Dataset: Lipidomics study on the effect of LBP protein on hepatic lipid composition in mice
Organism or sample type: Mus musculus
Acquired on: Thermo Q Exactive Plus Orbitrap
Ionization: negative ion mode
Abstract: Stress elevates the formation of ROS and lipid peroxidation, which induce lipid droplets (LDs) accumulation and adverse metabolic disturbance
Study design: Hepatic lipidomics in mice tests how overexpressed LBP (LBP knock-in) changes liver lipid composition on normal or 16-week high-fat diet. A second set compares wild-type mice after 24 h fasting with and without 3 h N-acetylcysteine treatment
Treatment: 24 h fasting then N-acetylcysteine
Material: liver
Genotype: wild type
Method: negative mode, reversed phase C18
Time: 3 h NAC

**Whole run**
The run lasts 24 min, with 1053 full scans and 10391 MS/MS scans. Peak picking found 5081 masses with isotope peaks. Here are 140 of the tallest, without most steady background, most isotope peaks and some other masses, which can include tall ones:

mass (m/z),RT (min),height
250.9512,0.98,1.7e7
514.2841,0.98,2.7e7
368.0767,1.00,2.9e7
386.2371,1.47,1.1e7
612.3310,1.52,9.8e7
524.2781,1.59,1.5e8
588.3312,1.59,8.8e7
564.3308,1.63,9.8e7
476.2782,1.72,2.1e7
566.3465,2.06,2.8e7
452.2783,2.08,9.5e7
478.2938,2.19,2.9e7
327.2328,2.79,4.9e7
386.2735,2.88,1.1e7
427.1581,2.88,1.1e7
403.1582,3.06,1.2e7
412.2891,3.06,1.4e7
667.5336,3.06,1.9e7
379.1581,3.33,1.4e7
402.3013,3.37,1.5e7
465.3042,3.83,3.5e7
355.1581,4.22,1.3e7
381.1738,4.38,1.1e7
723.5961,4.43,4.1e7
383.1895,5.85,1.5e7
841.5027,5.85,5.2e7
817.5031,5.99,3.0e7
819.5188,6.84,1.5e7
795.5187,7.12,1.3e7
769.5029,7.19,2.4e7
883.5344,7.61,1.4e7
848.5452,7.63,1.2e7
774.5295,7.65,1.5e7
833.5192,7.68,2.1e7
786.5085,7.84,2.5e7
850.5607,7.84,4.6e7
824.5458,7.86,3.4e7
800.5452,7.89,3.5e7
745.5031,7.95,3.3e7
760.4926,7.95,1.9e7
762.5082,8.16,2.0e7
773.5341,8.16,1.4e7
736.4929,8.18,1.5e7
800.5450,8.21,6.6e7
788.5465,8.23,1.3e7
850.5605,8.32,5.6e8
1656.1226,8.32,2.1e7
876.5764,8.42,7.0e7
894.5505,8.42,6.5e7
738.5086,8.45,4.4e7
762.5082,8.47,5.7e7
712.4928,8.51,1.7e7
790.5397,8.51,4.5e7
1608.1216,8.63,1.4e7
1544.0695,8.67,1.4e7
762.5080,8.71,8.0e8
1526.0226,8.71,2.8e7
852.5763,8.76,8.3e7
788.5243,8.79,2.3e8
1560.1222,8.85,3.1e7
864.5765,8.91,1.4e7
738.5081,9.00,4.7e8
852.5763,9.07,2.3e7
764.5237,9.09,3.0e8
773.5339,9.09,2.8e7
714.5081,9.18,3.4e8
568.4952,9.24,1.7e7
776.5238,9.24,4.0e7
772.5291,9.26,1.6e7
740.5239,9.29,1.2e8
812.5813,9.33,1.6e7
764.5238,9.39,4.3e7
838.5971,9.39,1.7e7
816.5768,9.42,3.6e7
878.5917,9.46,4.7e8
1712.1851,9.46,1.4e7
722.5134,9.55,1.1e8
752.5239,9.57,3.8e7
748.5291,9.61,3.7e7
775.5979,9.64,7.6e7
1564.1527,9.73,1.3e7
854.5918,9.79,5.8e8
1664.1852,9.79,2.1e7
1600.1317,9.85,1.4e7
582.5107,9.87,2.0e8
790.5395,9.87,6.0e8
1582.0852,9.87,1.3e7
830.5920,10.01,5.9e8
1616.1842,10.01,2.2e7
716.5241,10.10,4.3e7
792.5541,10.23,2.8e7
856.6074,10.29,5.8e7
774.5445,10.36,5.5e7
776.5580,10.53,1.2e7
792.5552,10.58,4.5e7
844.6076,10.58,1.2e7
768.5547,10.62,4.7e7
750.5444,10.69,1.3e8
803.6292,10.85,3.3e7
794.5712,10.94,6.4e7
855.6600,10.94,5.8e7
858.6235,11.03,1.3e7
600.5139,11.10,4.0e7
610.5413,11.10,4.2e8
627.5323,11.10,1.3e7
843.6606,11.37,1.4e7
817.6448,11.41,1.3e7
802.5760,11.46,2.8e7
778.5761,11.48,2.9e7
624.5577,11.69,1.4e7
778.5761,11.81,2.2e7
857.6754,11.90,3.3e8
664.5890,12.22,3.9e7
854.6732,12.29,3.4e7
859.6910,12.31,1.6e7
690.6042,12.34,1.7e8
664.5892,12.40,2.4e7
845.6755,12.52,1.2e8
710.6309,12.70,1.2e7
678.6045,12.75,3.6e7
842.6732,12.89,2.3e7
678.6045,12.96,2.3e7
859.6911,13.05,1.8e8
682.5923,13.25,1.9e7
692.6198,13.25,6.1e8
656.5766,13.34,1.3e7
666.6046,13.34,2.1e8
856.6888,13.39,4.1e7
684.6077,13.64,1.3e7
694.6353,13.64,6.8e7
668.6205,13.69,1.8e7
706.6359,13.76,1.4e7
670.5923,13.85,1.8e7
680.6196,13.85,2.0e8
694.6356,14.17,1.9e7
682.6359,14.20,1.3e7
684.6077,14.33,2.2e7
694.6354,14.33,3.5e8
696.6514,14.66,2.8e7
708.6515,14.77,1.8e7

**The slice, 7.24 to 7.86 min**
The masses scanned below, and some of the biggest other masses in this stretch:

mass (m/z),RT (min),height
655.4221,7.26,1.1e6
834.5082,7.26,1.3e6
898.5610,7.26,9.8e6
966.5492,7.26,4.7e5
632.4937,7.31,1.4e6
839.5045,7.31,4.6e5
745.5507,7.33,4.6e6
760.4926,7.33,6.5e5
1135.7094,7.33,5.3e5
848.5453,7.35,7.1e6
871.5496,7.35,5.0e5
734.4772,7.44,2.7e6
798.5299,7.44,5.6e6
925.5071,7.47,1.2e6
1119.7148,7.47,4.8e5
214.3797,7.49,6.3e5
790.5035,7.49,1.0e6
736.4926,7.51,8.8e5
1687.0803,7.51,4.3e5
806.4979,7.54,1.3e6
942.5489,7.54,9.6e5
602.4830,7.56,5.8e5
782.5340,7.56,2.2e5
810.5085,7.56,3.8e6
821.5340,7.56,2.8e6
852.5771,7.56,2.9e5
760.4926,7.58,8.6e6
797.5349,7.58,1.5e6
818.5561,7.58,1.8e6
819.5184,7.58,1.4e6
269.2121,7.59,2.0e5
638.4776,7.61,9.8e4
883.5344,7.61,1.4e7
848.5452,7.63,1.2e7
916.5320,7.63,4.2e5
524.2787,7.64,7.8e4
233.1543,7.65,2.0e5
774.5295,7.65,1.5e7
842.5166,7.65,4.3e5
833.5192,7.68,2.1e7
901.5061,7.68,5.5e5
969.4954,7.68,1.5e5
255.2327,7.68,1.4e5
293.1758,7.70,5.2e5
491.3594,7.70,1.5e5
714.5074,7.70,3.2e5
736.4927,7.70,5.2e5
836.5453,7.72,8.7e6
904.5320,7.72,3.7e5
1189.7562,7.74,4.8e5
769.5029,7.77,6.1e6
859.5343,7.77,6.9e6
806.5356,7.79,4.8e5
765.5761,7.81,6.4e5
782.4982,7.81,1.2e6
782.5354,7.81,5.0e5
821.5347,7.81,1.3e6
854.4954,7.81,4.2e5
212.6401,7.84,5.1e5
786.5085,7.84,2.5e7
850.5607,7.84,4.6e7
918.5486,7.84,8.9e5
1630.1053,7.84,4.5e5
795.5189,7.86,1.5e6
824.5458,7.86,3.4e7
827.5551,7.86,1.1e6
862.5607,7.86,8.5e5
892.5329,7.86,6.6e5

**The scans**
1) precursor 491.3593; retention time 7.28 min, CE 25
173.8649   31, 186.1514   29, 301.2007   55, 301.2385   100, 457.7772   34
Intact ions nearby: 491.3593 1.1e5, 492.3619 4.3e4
Ion formula probably C26H51O8-.

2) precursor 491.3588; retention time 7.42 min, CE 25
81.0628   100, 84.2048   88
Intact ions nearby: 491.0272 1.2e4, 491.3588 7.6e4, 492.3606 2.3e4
Ion formula probably C26H51O8-. A better scan would help confirm this. Much of the strong signal is not assigned to this ion.

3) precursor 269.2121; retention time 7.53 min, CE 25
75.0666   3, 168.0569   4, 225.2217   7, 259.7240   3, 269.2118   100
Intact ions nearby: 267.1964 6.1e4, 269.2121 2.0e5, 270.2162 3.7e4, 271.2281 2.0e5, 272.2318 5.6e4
Losses from the precursor: CO2 to 225.2217. Composition C16H29O3-; not identified further.

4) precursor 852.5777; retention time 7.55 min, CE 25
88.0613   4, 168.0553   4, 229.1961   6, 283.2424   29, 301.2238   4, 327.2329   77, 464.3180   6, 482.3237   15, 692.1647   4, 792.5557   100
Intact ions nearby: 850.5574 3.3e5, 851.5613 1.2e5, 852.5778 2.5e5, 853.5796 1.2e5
Losses from the precursor: C2H4O2 to 792.5557. Assigned ions: 792.5557 C45H79NO8P-, 327.2329 C22H31O2-. Likely the lipid PC 38:5 (C46H82NO8P, [M+HCOO]-). Confidence 0.85.

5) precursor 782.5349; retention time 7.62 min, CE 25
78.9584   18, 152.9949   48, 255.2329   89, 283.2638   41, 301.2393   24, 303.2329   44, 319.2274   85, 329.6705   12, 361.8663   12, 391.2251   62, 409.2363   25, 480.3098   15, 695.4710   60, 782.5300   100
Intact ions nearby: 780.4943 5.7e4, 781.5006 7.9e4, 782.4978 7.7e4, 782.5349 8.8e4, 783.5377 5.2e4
Assigned product ions: 391.2251 C19H36O6P-, 319.2274 C20H31O3-, 255.2329 C16H31O2-, 152.9949 C3H6O5P-. C43H77NO9P-; most likely C43H78NO9P as [M-H]-. No structure assigned. Confidence 0.97.

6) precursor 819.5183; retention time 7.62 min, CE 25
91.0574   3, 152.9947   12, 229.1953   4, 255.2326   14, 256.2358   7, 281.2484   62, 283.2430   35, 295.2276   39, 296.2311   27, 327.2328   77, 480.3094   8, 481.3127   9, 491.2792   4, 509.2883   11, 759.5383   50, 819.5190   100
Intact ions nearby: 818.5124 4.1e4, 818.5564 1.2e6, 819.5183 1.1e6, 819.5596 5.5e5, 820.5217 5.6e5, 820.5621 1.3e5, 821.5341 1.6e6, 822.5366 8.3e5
Ion formula probably C44H77NaO10P-.

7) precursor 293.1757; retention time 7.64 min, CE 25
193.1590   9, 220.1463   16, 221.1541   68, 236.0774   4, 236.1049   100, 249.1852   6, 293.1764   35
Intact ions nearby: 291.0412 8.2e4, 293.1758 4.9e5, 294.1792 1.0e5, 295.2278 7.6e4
Assigned ions: 249.1852 C16H25O2-, 221.1541 C14H21O2-, 193.1590 C13H21O-. C17H25O4-; most likely C17H26O4 as [M-H]-. No structure assigned. Confidence 0.98.
Ranked candidates for C17H26O4 [M-H]-:
CC(C)(C)C1=CC(O)(CCC(=O)O)C=C(C(C)(C)C)C1=O (0.36)
CCOC(=O)C1=CC(O)(C(C)(C)C)C(=O)C(C(C)(C)C)=C1 (0.04)
(3,5-ditert-butyl-4-hydroxyphenyl) 3-hydroxypropanoate, CC(C)(C)c1cc(OC(=O)CCO)cc(C(C)(C)C)c1O (0.04)
none of these (0.56)

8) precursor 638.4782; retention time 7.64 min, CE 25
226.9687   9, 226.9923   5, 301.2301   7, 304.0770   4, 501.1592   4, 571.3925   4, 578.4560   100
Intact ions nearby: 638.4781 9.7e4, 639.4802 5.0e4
Losses from the precursor: C2H4O2 to 578.4560. Tentative formulas, best first: C33H69NO8P- 0.31. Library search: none.

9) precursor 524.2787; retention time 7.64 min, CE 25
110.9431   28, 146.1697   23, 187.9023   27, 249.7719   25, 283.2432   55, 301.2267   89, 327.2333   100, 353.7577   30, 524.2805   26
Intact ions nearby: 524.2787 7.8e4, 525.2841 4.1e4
Fragment formulas: 327.2333 C22H31O2-, 283.2432 C21H31-. Ion formula probably C27H43NO7P-.

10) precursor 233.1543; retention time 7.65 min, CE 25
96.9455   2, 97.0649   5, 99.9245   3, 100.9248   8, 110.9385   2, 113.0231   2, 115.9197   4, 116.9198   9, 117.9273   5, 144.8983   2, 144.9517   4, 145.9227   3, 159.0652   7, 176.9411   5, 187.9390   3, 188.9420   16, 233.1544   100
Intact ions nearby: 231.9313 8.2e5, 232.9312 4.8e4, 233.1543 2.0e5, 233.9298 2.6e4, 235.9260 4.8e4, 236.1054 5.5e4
Reads as inorganic or metal-containing ion. A better scan would help confirm this. Confidence 0.78.

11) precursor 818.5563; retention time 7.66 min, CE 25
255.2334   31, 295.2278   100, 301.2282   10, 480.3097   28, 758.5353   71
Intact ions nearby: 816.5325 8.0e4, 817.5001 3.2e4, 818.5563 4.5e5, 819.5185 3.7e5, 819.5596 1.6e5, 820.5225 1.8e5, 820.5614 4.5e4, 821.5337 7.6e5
Assigned product ions: 758.5353 C41H77NO9P-, 480.3097 C23H47NO7P-, 295.2278 C18H31O3-, 255.2334 C16H31O2-. [M+HCOO]- of PC 34:2;O, C42H80NO9P. Confidence 0.99.

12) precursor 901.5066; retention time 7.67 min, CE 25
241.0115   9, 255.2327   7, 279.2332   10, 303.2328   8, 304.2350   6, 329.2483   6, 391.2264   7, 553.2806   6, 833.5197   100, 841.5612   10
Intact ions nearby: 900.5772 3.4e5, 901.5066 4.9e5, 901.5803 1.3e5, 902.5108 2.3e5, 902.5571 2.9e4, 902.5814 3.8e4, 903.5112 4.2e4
A weak lead: PI 34:2, C43H79O13P, [M-H+HCOONa]-. This ion alone may not settle the call. Confidence 0.56.

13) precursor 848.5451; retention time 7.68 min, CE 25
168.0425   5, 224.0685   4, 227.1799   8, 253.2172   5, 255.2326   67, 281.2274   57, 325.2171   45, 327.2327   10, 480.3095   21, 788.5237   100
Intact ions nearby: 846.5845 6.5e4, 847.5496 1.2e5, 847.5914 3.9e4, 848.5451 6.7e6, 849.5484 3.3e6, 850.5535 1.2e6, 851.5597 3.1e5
Losses from the precursor: C2H4O2 to 788.5237. Assigned product ions: 788.5237 C45H75NO8P-, 255.2326 C16H31O2-. A weak lead: PC 38:7, C46H78NO8P, [M+HCOO]-. Confidence 0.60.

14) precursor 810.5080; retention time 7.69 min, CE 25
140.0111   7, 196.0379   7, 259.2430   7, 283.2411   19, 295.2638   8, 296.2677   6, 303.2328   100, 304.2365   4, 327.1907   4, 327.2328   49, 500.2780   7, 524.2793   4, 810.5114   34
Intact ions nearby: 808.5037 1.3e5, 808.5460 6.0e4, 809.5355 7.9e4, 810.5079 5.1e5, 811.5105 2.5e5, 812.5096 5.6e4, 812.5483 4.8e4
Fragment formulas: 327.2328 C22H31O2-, 303.2328 C20H31O2-, 295.2638 C19H35O2-, 140.0111 C2H7NO4P-. phosphatidylethanolamine; PE 20:4_22:6; C47H74NO8P; [M-H]-. Chain lengths come from the fragments; sn-positions and double-bond positions are open.

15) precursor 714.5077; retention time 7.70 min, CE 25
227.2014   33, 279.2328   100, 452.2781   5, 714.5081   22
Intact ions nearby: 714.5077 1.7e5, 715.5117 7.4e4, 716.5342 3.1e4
Fragment formulas: 279.2328 C18H31O2-, 227.2014 C14H27O2-. C39H73NO8P-; most likely C39H74NO8P as [M-H]-. No structure assigned. Confidence 0.97.
Ranked candidates for C39H74NO8P [M-H]-:
CCCCCC=CCC=CCCCCCCCC(=O)OC(COC(=O)CCCCCCCCCCCCC)COP(=O)(O)OCCN(C)C (0.26)
CCCCCC=CCC=CCCCCCCCC(=O)OCC(COP(=O)(O)OCCN(C)C)OC(=O)CCCCCCCCCCCCC (0.22)
none of these (0.52)

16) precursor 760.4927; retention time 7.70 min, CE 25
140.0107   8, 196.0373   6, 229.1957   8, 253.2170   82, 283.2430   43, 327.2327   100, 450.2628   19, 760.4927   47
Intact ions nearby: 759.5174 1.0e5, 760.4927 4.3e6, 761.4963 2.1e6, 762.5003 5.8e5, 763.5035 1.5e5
Assigned product ions: 450.2628 C21H41NO7P-, 327.2327 C22H31O2-, 283.2430 C21H31-, 253.2170 C16H29O2-, 229.1957 C17H25-, 196.0373 C5H11NO5P-. Lipid: PE 16:1_22:6 (C43H72NO8P, [M-H]-). Double-bond positions are not determined.

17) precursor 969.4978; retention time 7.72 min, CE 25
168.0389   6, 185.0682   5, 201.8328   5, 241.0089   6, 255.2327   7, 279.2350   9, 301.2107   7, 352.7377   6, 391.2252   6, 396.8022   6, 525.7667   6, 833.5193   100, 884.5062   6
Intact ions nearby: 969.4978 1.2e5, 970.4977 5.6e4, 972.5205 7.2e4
Ion formula probably C47H77F3O15P-. This ion alone may not settle the call.

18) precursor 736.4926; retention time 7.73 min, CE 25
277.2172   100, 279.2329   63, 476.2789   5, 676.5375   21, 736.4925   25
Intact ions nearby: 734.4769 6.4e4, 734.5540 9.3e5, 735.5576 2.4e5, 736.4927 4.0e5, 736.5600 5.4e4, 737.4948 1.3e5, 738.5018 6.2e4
Assigned ions: 476.2789 C23H43NO7P-, 279.2329 C18H31O2-, 277.2172 C18H29O2-. Level 3: PE 18:2_18:3 | C41H72NO8P | [M-H]-. Chain lengths come from the fragments; sn-positions and double-bond positions are open.

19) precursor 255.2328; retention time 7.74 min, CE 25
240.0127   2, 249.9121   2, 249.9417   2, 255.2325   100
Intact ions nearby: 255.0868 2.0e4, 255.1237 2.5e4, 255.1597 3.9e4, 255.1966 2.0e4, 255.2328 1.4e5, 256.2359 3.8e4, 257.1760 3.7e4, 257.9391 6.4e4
Ion formula probably C16H31O2-. May be an in-source fragment.

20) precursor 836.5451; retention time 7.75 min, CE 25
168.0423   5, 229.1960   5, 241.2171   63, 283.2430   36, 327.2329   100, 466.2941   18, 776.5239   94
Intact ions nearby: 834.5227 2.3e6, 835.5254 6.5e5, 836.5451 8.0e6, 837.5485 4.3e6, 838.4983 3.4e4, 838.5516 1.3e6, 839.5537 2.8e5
Fragments: 776.5239 C44H75NO8P-, 327.2329 C22H31O2-, 241.2171 C15H29O2-. Lipid: PC 15:0_22:6 (C45H78NO8P, [M+HCOO]-). Double-bond positions are not determined.

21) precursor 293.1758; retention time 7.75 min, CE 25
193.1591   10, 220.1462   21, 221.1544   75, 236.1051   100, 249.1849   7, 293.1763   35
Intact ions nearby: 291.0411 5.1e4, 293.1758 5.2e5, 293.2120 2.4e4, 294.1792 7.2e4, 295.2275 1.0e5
Fragment formulas: 249.1849 C16H25O2-, 221.1544 C14H21O2-, 193.1591 C13H21O-. Composition C17H25O4-; not identified further. Confidence 1.00.

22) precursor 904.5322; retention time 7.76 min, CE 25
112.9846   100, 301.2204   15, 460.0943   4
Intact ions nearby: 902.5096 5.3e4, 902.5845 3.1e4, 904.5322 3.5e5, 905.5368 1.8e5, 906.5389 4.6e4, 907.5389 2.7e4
Comes out with scan 20, and the two masses fit one molecule, C45H78NO8P, as [M+HCOO]- there and [M+HCOO+HCOONa]- here. That would make the ion C47H80NNaO12P-.

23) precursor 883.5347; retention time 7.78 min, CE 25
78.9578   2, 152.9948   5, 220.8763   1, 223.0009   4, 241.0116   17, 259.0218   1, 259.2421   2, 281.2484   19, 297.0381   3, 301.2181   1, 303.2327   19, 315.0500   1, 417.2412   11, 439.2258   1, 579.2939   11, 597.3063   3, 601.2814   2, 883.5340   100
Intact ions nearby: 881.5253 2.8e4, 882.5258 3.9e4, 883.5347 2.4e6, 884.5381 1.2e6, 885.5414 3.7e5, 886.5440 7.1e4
PI 18:1_20:4, C47H81O13P, [M-H]-; phosphatidylinositol by its class-specific fragments.

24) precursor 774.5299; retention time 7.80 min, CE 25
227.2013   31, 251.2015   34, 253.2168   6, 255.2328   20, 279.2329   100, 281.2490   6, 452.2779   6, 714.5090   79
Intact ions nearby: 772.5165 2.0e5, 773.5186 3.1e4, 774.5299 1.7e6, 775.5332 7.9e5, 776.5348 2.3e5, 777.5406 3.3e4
Assigned product ions: 714.5090 C39H73NO8P-, 279.2329 C18H31O2-, 251.2015 C16H27O2-. Level 3: PC 32:2 | C40H76NO8P | [M+HCOO]-. Only the total of carbons and double bonds is known.

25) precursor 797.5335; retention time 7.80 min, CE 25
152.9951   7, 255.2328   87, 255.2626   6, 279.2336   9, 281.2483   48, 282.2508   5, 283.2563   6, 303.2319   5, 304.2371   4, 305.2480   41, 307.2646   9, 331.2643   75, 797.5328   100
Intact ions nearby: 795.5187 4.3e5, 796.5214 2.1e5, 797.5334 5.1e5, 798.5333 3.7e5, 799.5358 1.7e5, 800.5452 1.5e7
Assigned ions: 331.2643 C22H35O2-, 281.2483 C18H33O2-, 255.2328 C16H31O2-. phosphatidylglycerol (or its isomer BMP); PG 38:4; C44H79O10P; [M-H]-.

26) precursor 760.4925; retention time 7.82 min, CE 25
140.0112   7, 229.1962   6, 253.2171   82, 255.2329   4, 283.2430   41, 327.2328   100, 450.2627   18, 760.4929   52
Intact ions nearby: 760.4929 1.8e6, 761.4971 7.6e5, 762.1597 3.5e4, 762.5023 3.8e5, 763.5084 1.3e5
Assigned ions: 450.2627 C21H41NO7P-, 327.2328 C22H31O2-, 283.2430 C21H31-, 253.2171 C16H29O2-, 229.1962 C17H25-, 140.0112 C2H7NO4P-. Lipid: PE 16:1_22:6 (C43H72NO8P, [M-H]-). Chain lengths come from the fragments; sn-positions and double-bond positions are open.

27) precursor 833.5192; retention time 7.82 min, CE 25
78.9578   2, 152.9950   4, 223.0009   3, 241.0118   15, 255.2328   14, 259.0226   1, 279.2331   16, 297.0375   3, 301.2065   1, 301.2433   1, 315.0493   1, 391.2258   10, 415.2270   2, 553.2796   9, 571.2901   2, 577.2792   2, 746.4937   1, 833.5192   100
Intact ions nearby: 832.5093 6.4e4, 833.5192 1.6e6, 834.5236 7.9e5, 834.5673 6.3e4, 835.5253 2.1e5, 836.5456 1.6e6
Elutes with scan 12, and together they fit one molecule, C43H79O13P, as [M-H+HCOONa]- there and [M-H]- here. Assigned ions: 391.2258 C19H36O6P-, 279.2331 C18H31O2-, 255.2328 C16H31O2-, 241.0118 C6H10O8P-, 223.0009 C6H8O7P-, 152.9950 C3H6O5P-. Lipid: PI 16:0_18:2 (C43H79O13P, [M-H]-).

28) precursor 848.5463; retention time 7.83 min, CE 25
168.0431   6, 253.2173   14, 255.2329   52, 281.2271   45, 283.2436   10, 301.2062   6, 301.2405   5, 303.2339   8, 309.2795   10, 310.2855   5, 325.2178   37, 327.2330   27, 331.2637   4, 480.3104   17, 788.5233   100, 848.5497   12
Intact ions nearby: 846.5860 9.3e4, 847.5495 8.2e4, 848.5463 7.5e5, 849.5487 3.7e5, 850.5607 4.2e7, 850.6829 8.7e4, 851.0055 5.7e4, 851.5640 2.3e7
PC 16:1_22:6, C46H78NO8P, [M+HCOO]-; phosphatidylcholine by its class-specific fragments. Chain lengths come from the fragments; sn-positions and double-bond positions are open.

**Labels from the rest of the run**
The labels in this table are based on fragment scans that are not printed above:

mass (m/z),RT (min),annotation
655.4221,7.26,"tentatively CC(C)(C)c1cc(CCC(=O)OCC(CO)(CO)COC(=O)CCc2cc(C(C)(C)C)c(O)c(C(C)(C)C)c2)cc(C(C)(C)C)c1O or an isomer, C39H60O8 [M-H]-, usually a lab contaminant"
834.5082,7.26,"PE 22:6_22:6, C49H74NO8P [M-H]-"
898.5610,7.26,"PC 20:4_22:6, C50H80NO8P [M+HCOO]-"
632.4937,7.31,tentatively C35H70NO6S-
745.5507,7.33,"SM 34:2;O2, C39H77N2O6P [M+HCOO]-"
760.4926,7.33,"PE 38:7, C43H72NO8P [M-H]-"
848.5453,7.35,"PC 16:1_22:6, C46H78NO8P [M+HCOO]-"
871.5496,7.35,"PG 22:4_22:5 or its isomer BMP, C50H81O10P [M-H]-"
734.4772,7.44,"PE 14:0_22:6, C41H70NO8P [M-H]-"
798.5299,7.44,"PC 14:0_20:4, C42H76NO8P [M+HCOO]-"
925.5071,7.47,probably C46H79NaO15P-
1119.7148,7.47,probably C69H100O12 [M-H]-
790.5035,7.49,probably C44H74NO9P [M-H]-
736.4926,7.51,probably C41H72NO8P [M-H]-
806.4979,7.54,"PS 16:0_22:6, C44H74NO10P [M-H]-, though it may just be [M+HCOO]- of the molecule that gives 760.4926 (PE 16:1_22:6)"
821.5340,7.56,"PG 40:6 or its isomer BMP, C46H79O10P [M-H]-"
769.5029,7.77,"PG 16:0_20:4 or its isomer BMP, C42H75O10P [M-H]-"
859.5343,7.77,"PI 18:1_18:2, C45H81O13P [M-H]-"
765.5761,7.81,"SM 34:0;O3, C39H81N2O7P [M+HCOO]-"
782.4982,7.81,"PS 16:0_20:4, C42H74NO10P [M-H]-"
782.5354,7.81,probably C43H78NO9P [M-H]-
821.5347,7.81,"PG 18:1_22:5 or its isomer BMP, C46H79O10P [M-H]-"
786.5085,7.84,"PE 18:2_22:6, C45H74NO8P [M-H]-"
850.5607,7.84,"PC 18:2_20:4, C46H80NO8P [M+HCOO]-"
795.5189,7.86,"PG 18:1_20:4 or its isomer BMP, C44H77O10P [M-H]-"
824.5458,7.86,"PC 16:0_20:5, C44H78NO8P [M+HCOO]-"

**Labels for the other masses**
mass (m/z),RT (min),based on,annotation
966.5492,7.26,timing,probably [M+HCOO+HCOONa]- of the molecule that gives 898.5610 (PC 20:4_22:6)
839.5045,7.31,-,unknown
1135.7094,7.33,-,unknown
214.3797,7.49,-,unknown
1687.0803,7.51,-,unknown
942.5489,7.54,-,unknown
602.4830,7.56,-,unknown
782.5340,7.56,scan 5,probably C43H78NO9P [M-H]-
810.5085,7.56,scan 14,"PE 20:4_22:6, C47H74NO8P [M-H]-"
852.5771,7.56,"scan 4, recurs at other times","likely PC 38:5, C46H82NO8P [M+HCOO]- (perhaps background, or a peak's tail)"
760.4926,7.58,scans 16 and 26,"PE 16:1_22:6, C43H72NO8P [M-H]-"
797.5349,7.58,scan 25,"PG 38:4 or its isomer BMP, C44H79O10P [M-H]-"
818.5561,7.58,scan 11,"PC 34:2;O, C42H80NO9P [M+HCOO]-"
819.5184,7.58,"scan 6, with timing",probably [M+Na-2H]- of the molecule that gives 797.5349 (PG 38:4 or its isomer BMP)
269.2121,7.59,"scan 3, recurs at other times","probably C16H29O3- (perhaps background, or a peak's tail)"
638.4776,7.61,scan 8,unknown
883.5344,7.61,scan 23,"PI 18:1_20:4, C47H81O13P [M-H]-"
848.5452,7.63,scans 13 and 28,"PC 16:1_22:6, C46H78NO8P [M+HCOO]-"
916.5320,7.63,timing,probably [M+HCOO+HCOONa]- of the molecule that gives 848.5452 (PC 16:1_22:6)
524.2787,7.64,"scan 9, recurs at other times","tentatively C27H43NO7P- (perhaps background, or a peak's tail)"
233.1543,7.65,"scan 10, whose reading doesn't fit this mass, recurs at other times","unknown (perhaps background, or a peak's tail)"
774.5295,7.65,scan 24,"PC 32:2, C40H76NO8P [M+HCOO]-"
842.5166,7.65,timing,probably [M+HCOO+HCOONa]- of the molecule that gives 774.5295 (PC 32:2)
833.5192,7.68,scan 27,"PI 16:0_18:2, C43H79O13P [M-H]-"
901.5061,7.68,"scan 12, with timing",probably [M-H+HCOONa]- of the molecule that gives 833.5192 (PI 16:0_18:2)
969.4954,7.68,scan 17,tentatively C47H77F3O15P-
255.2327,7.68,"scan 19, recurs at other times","tentatively C16H31O2- (perhaps background, or a peak's tail)"
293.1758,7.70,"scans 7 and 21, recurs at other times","probably C17H26O4 [M-H]- (perhaps background, or a peak's tail)"
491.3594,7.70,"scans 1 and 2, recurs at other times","tentatively C26H51O8- (perhaps background, or a peak's tail)"
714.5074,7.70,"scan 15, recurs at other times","probably C39H74NO8P [M-H]- (perhaps background, or a peak's tail)"
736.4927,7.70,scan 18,"PE 18:2_18:3, C41H72NO8P [M-H]-"
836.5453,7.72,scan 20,"PC 15:0_22:6, C45H78NO8P [M+HCOO]-"
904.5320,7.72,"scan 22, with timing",probably [M+HCOO+HCOONa]- of the molecule that gives 836.5453 (PC 15:0_22:6)
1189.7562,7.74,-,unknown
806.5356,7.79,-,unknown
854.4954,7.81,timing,probably [M-H+HCOONa]- of the molecule that gives 786.5085 (PE 18:2_22:6)
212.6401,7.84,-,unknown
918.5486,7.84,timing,probably [M+HCOO+HCOONa]- of the molecule that gives 850.5607 (PC 18:2_20:4)
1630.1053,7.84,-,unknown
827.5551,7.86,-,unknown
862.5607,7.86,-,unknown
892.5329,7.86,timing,probably [M+HCOO+HCOONa]- of the molecule that gives 824.5458 (PC 16:0_20:5)

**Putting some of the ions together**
- At 7.26 min, 2 masses probably come from one molecule, PC 20:4_22:6 (C50H80NO8P): 898.5610 [M+HCOO]- and 966.5492 [M+HCOO+HCOONa]-.
- At 7.58 min, 2 masses probably come from one molecule, PG 38:4 or its isomer BMP (C44H79O10P): 797.5349 [M-H]- and 819.5184 [M+Na-2H]-.
- At 7.63 min, 2 masses probably come from one molecule, PC 16:1_22:6 (C46H78NO8P): 848.5452 [M+HCOO]- and 916.5320 [M+HCOO+HCOONa]-.
- At 7.65 min, 2 masses probably come from one molecule, PC 32:2 (C40H76NO8P): 774.5295 [M+HCOO]- and 842.5166 [M+HCOO+HCOONa]-.
- At 7.68 min, 2 masses probably come from one molecule, PI 16:0_18:2 (C43H79O13P): 833.5192 [M-H]- and 901.5061 [M-H+HCOONa]-.
- At 7.72 min, 2 masses probably come from one molecule, PC 15:0_22:6 (C45H78NO8P): 836.5453 [M+HCOO]- and 904.5320 [M+HCOO+HCOONa]-.
- At 7.84 min, 2 masses probably come from one molecule, PC 18:2_20:4 (C46H80NO8P): 850.5607 [M+HCOO]- and 918.5486 [M+HCOO+HCOONa]-.
- At 7.84 min, 2 masses probably come from one molecule, PE 18:2_22:6 (C45H74NO8P): 786.5085 [M-H]- and 854.4954 [M-H+HCOONa]-.
- At 7.86 min, 2 masses probably come from one molecule, PC 16:0_20:5 (C44H78NO8P): 824.5458 [M+HCOO]- and 892.5329 [M+HCOO+HCOONa]-.